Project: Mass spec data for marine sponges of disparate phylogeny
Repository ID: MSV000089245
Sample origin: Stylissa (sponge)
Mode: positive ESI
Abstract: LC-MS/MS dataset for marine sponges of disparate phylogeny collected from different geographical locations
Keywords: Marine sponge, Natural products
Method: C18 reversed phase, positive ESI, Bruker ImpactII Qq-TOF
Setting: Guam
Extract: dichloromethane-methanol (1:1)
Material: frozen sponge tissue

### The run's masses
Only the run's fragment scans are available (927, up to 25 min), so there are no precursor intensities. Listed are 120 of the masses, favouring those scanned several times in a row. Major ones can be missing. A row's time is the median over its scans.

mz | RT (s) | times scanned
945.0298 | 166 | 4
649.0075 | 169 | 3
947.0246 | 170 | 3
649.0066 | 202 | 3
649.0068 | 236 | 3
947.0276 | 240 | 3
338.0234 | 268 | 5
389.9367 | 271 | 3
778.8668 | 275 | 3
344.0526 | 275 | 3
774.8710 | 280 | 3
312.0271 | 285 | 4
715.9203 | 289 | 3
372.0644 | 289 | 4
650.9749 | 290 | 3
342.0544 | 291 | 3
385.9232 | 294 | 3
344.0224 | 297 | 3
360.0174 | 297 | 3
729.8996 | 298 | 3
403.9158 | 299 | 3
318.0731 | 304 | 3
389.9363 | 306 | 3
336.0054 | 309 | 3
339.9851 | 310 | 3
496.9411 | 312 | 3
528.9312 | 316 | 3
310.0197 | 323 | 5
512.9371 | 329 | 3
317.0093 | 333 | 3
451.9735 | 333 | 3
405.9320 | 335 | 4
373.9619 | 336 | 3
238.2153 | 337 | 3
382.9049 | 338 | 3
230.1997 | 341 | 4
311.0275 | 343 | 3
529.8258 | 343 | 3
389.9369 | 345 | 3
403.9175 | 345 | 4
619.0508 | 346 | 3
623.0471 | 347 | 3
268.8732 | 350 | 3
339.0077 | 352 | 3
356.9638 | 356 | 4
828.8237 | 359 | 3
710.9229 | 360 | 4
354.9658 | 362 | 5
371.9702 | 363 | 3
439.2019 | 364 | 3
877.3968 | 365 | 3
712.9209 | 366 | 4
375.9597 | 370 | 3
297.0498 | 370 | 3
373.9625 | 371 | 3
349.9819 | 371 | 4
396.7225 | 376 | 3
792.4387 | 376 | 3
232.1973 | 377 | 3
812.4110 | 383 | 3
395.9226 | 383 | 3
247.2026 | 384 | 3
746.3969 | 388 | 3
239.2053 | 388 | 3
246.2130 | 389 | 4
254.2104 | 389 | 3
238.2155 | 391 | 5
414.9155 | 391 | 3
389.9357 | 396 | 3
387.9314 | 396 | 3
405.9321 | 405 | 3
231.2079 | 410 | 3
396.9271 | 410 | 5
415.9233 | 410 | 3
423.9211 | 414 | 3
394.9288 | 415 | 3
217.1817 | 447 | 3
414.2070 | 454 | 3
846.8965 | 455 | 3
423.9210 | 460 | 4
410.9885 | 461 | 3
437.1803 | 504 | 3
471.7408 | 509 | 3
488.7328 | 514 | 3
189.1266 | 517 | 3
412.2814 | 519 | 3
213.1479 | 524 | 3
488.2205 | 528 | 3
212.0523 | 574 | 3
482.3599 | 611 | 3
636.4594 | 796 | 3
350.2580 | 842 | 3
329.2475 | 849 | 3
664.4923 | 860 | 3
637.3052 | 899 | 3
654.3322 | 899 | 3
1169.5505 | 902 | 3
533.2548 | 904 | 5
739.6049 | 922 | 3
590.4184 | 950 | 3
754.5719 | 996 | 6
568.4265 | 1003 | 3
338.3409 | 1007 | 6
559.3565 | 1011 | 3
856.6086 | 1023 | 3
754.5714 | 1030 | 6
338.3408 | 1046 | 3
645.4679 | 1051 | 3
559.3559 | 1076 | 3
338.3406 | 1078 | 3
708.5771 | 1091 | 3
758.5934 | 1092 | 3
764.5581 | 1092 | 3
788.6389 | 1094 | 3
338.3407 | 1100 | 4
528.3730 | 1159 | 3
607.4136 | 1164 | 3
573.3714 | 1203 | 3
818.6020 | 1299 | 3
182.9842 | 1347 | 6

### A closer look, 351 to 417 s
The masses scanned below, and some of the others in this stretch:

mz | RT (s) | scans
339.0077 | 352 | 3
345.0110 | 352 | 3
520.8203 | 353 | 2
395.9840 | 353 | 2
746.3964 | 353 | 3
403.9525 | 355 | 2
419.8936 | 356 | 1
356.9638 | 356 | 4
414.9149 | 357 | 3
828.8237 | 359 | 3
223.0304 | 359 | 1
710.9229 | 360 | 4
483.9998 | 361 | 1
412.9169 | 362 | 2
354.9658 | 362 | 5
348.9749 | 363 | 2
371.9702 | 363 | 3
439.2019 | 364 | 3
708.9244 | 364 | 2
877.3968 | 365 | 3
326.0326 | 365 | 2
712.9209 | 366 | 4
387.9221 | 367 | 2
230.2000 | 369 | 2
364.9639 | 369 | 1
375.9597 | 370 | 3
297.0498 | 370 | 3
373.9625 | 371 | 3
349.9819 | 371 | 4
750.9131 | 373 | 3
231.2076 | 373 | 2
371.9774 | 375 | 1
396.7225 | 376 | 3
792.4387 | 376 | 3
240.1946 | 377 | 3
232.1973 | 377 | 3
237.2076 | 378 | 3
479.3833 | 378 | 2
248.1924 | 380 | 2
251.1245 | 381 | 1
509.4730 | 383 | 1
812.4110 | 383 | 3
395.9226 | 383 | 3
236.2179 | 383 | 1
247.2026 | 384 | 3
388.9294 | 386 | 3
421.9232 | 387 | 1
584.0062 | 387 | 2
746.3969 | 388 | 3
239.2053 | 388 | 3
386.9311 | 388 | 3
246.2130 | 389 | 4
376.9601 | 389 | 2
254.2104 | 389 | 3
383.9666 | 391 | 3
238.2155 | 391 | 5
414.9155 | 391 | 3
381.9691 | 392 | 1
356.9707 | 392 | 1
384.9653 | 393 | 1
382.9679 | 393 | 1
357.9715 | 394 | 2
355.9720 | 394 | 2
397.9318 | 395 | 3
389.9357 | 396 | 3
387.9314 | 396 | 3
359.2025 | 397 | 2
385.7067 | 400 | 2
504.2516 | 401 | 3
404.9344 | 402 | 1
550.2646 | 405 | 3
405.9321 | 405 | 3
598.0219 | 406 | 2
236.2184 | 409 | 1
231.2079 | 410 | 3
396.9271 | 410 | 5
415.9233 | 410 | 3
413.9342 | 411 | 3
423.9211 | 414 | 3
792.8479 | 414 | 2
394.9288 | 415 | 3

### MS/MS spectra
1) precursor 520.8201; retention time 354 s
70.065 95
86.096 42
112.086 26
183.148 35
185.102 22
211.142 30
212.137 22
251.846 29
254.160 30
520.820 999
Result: Low-mass fragments fit 86.096 C5H12N+, 70.065 C4H8N+.

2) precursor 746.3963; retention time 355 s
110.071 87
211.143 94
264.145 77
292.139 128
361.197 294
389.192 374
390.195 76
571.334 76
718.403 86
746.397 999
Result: [M+H]+ of C38H51N9O7; a weak lead is CC(C)CC1NC(=O)C2CCCN2C(=O)C(Cc2cnc[nH]2)NC(=O)CNC(=O)C2CCCN2C(=O)C2CCCN2C(=O)C(Cc2ccccc2)NC1=O or something close to it. Estimated probability 0.51.
Ranked candidates for C38H51N9O7 [M+H]+: CC(C)CC1NC(=O)C2CCCN2C(=O)C(Cc2cnc[nH]2)NC(=O)CNC(=O)C2CCCN2C(=O)C2CCCN2C(=O)C(Cc2ccccc2)NC1=O: 0.30; CCC(C)C1NC(=O)C2CCCN2C(=O)C(Cc2c[nH]cn2)NC(=O)CNC(=O)C2CCCN2C(=O)C2CCCN2C(=O)C(Cc2ccccc2)NC1=O (in silico): 0.05; something else: 0.65
Peak formulas, by exact mass: 110.071 C5H8N3+; 211.143 C11H19N2O2+; 718.403 C37H52N9O6+ (loss of CO); 746.397 C38H52N9O7+ precursor

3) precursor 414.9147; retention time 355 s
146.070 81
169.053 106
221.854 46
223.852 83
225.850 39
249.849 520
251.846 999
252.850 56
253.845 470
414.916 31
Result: Reads as inorganic or metal-containing ion. Estimated probability 0.80.

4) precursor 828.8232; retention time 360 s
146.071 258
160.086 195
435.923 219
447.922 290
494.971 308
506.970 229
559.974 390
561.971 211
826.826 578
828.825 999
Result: Unknown.

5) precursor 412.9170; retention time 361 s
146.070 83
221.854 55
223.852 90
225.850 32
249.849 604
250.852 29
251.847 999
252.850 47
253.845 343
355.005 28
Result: Reads as inorganic or metal-containing ion. Estimated probability 0.80.

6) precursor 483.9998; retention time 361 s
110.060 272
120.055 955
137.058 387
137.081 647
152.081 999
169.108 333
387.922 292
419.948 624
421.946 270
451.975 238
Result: Precursor loses CH4O to 451.975.

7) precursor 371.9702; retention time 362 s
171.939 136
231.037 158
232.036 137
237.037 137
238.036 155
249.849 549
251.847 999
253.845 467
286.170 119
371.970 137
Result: Not annotated.

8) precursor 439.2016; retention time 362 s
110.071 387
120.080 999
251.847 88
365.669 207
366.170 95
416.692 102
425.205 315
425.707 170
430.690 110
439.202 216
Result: Low-mass fragments fit 120.080 C8H10N+.

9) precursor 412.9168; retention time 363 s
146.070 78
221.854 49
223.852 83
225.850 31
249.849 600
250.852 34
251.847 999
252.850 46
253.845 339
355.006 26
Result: Reads as inorganic or metal-containing ion. Estimated probability 0.80.

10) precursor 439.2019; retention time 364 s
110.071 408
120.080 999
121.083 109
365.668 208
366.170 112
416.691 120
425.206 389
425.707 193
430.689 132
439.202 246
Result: Low-mass fragments fit 120.080 C8H10N+.

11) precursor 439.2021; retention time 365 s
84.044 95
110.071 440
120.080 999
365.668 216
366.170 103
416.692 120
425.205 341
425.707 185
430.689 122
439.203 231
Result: Low-mass fragments fit 120.080 C8H10N+, 84.044 C4H6NO+.

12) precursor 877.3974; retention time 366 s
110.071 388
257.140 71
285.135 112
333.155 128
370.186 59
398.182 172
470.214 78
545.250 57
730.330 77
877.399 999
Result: C45H53N10O9+; most likely C45H52N10O9 as [M+H]+. No structure assigned. Estimated probability 0.98.
Ranked candidates for C45H52N10O9 [M+H]+: NC(=O)CCC1NC(=O)CNC(=O)C(Cc2ccccc2)NC(=O)C(Cc2cnc[nH]2)NC(=O)C(Cc2ccc(O)cc2)NC(=O)C2CCCN2C(=O)C(Cc2ccccc2)NC1=O (in silico): 0.13; something else: 0.87
Peak formulas, by exact mass: 110.071 C5H8N3+; 877.399 C45H53N10O9+ precursor

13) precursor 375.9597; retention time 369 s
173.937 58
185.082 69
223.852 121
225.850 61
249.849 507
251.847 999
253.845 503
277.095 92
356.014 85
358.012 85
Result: Reads as inorganic or metal-containing ion. Estimated probability 0.80.

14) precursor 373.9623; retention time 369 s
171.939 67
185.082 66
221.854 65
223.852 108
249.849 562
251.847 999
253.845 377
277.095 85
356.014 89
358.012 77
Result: Reads as inorganic or metal-containing ion. Estimated probability 0.80.

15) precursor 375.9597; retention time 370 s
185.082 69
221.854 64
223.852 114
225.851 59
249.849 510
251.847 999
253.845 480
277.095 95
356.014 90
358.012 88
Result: Reads as inorganic or metal-containing ion. Estimated probability 0.80.

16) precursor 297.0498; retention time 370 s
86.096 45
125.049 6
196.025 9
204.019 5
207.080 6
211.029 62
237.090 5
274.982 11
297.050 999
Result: Tentative formulas, best first: C10H12F3N2O3S+ 0.11. Low-mass fragments fit 86.096 C5H12N+.

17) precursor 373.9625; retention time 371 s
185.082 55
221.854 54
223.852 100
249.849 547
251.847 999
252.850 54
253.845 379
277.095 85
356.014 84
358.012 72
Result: Reads as inorganic or metal-containing ion. Estimated probability 0.80.

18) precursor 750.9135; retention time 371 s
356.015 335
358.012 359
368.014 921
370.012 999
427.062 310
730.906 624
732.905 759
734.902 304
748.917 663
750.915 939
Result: Precursor loses H2O to 732.905, HF to 730.906.

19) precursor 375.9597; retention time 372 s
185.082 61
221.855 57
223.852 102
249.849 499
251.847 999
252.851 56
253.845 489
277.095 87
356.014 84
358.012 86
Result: Reads as inorganic or metal-containing ion. Estimated probability 0.80.

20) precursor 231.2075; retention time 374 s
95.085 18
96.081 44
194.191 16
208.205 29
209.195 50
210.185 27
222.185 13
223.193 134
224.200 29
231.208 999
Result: Low-mass fragments fit 95.085 C7H11+.

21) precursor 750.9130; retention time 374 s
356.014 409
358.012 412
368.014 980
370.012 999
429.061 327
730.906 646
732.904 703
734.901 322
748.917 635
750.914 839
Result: Precursor loses H2O to 732.904, HF to 730.906.

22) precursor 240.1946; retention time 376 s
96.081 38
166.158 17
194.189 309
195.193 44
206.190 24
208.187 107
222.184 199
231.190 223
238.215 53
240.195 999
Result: Ion formula probably C14H26NO2+. Estimated probability 0.66.
Peak formulas, by exact mass: 96.081 C6H10N+ (loss of C8H16O2); 166.158 C11H20N+ (loss of C3H6O2); 194.189 C13H24N+ (loss of CH2O2); 222.184 C14H24NO+ (loss of H2O); 240.195 C14H26NO2+ precursor

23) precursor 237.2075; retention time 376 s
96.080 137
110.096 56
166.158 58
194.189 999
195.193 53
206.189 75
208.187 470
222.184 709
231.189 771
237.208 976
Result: Low-mass fragments fit 110.096 C7H12N+, 96.080 C6H10N+.

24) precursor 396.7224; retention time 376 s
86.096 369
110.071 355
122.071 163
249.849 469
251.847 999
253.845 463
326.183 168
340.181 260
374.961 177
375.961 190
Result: Low-mass fragments fit 86.096 C5H12N+.

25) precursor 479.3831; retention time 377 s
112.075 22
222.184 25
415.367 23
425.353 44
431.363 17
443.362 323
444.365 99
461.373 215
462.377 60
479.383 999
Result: C28H51N2O4+; most likely C28H50N2O4 as [M+H]+. No structure assigned. Estimated probability 0.88.
Peak formulas, by exact mass: 112.075 C6H10NO+; 222.184 C14H24NO+; 415.367 C27H47N2O+ (loss of CH2O2 + H2O); 425.353 C28H45N2O+ (loss of 3 H2O); 431.363 C27H47N2O2+ (loss of CH4O2); 443.362 C28H47N2O2+ (loss of 2 H2O); 461.373 C28H49N2O3+ (loss of H2O); 479.383 C28H51N2O4+ precursor

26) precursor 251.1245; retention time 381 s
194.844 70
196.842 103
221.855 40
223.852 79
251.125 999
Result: Ion formula probably C12H20NaO4+.

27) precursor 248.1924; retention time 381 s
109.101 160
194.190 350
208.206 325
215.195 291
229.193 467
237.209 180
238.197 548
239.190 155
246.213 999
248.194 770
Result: Unknown.

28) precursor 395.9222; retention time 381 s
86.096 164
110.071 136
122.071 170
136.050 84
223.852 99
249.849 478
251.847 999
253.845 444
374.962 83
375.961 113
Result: Reads as inorganic or metal-containing ion. Estimated probability 0.80.

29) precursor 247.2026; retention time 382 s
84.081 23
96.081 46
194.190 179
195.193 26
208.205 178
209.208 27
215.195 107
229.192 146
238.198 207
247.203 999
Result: Precursor loses H2O to 229.192. Low-mass fragments fit 84.081 C5H10N+.

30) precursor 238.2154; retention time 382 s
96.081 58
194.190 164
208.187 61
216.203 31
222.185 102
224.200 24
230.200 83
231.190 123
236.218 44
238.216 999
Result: C15H28NO+; most likely C15H27NO as [M+H]+. No structure assigned. Estimated probability 0.74.
Peak formulas, by exact mass: 96.081 C6H10N+ (loss of C9H18O); 194.190 C13H24N+ (loss of C2H4O); 222.185 C14H24NO+ (loss of CH4); 224.200 C14H26NO+ (loss of CH2); 238.216 C15H28NO+ precursor

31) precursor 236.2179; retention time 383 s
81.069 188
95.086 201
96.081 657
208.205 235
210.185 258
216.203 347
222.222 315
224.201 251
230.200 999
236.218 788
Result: Not annotated.

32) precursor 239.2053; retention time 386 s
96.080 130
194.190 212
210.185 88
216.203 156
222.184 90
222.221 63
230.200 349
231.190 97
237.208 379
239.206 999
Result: Unknown.

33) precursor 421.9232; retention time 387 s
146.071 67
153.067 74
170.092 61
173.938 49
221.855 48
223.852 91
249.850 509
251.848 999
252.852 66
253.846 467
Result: Reads as inorganic or metal-containing ion. Estimated probability 0.80.

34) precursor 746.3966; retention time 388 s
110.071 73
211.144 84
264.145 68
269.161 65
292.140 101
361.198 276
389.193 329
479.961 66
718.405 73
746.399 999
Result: [M+H]+ of C38H51N9O7; a weak lead is CC(C)CC1NC(=O)C2CCCN2C(=O)C(Cc2cnc[nH]2)NC(=O)CNC(=O)C2CCCN2C(=O)C2CCCN2C(=O)C(Cc2ccccc2)NC1=O or something close to it. Estimated probability 0.51.
Ranked candidates for C38H51N9O7 [M+H]+: CC(C)CC1NC(=O)C2CCCN2C(=O)C(Cc2cnc[nH]2)NC(=O)CNC(=O)C2CCCN2C(=O)C2CCCN2C(=O)C(Cc2ccccc2)NC1=O: 0.36; CCC(C)C1NC(=O)C2CCCN2C(=O)C(Cc2c[nH]cn2)NC(=O)CNC(=O)C2CCCN2C(=O)C2CCCN2C(=O)C(Cc2ccccc2)NC1=O (in silico): 0.05; something else: 0.59
Peak formulas, by exact mass: 110.071 C5H8N3+; 211.144 C11H19N2O2+; 718.405 C37H52N9O6+ (loss of CO); 746.399 C38H52N9O7+ precursor

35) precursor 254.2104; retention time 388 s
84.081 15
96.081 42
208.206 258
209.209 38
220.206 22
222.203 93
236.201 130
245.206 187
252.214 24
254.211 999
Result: Ion formula probably C15H28NO2+. This scan alone may not settle the call. Estimated probability 0.61.
Peak formulas, by exact mass: 84.081 C5H10N+ (loss of C10H18O2); 96.081 C6H10N+ (loss of C9H18O2); 208.206 C14H26N+ (loss of CH2O2); 236.201 C15H26NO+ (loss of H2O); 254.211 C15H28NO2+ precursor

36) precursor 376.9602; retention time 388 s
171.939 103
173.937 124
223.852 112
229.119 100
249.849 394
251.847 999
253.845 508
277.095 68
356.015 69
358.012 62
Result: Reads as inorganic or metal-containing ion. Estimated probability 0.80.

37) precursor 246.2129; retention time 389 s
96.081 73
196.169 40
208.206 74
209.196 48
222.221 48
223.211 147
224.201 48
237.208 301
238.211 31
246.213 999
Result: No confident match or formula.

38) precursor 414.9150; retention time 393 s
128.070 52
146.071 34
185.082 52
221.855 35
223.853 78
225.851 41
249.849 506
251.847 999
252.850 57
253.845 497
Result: Reads as inorganic or metal-containing ion. Estimated probability 0.80.

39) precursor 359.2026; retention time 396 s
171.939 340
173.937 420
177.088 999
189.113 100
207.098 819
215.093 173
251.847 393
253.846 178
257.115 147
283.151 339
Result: The ion is C14H27N6O5+. This scan alone may not settle the call. Estimated probability 0.95.
Peak formulas, by exact mass: 207.098 C7H15N2O5+ (loss of C7H12N4); 283.151 C11H19N6O3+ (loss of C3H8O2)

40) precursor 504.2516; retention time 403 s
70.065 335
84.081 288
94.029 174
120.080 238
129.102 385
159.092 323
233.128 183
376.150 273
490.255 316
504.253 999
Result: Low-mass fragments fit 120.080 C8H10N+, 84.081 C5H10N+, 70.065 C4H8N+.

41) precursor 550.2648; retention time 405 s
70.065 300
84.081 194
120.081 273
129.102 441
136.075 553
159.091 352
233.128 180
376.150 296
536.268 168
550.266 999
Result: Low-mass fragments fit 159.091 C10H11N2+, 120.081 C8H10N+, 84.081 C5H10N+, 70.065 C4H8N+.

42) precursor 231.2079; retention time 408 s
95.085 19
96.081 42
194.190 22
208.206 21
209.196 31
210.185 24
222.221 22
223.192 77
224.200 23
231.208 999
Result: Low-mass fragments fit 95.085 C7H11+.

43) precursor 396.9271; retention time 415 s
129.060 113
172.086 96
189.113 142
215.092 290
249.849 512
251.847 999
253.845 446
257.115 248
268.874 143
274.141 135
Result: Reads as inorganic or metal-containing ion. This scan alone may not settle the call. Estimated probability 0.63.

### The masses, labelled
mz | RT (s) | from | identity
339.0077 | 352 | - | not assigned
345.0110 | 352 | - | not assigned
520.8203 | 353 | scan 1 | not assigned
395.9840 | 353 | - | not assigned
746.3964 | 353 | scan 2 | tentatively CC(C)CC1NC(=O)C2CCCN2C(=O)C(Cc2cnc[nH]2)NC(=O)CNC(=O)C2CCCN2C(=O)C2CCCN2C(=O)C(Cc2ccccc2)NC1=O or an isomer, C38H51N9O7 [M+H]+
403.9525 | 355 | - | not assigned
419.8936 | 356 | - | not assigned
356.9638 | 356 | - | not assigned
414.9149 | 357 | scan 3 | probably an inorganic or metal-containing ion
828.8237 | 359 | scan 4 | not assigned
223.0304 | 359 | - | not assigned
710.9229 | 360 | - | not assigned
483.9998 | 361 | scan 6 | not assigned
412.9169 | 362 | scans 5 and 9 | probably an inorganic or metal-containing ion
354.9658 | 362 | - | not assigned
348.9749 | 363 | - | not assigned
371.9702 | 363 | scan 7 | not assigned
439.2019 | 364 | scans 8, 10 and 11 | not assigned
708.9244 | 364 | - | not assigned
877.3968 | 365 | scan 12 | probably C45H52N10O9 [M+H]+
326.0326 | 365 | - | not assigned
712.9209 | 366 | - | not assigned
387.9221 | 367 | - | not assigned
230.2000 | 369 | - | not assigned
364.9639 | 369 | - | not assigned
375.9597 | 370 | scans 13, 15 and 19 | probably an inorganic or metal-containing ion
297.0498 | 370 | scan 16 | not assigned
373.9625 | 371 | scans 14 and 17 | probably an inorganic or metal-containing ion
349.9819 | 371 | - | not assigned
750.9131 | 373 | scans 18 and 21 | not assigned
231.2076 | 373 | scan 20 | not assigned
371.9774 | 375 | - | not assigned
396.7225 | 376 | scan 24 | not assigned
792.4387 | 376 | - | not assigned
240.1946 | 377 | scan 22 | tentatively C14H26NO2+
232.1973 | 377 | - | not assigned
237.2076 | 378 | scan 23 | not assigned
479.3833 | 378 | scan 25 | probably C28H50N2O4 [M+H]+
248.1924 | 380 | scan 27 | not assigned
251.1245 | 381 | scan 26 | tentatively C12H20NaO4+
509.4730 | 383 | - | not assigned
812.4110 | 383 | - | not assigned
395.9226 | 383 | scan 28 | probably an inorganic or metal-containing ion
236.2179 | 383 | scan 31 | not assigned
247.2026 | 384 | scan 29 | not assigned
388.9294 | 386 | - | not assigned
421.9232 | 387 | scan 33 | probably an inorganic or metal-containing ion
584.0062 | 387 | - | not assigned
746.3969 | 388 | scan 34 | tentatively CC(C)CC1NC(=O)C2CCCN2C(=O)C(Cc2cnc[nH]2)NC(=O)CNC(=O)C2CCCN2C(=O)C2CCCN2C(=O)C(Cc2ccccc2)NC1=O or an isomer, C38H51N9O7 [M+H]+
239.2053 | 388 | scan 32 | not assigned
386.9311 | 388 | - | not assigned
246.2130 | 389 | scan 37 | not assigned
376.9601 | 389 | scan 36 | probably an inorganic or metal-containing ion
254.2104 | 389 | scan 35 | tentatively C15H28NO2+
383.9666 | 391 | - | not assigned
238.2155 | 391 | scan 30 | probably C15H27NO [M+H]+
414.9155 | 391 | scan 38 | probably an inorganic or metal-containing ion
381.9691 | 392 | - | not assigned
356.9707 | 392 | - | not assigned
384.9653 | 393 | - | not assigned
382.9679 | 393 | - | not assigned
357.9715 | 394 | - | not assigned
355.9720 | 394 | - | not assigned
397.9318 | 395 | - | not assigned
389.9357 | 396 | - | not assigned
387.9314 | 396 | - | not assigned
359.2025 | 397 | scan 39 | probably C14H27N6O5+
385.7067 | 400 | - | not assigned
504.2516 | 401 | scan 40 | not assigned
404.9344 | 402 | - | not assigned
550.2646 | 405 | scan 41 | not assigned
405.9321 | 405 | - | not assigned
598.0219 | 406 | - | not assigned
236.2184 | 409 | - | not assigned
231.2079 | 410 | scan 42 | not assigned
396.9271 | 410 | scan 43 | probably an inorganic or metal-containing ion
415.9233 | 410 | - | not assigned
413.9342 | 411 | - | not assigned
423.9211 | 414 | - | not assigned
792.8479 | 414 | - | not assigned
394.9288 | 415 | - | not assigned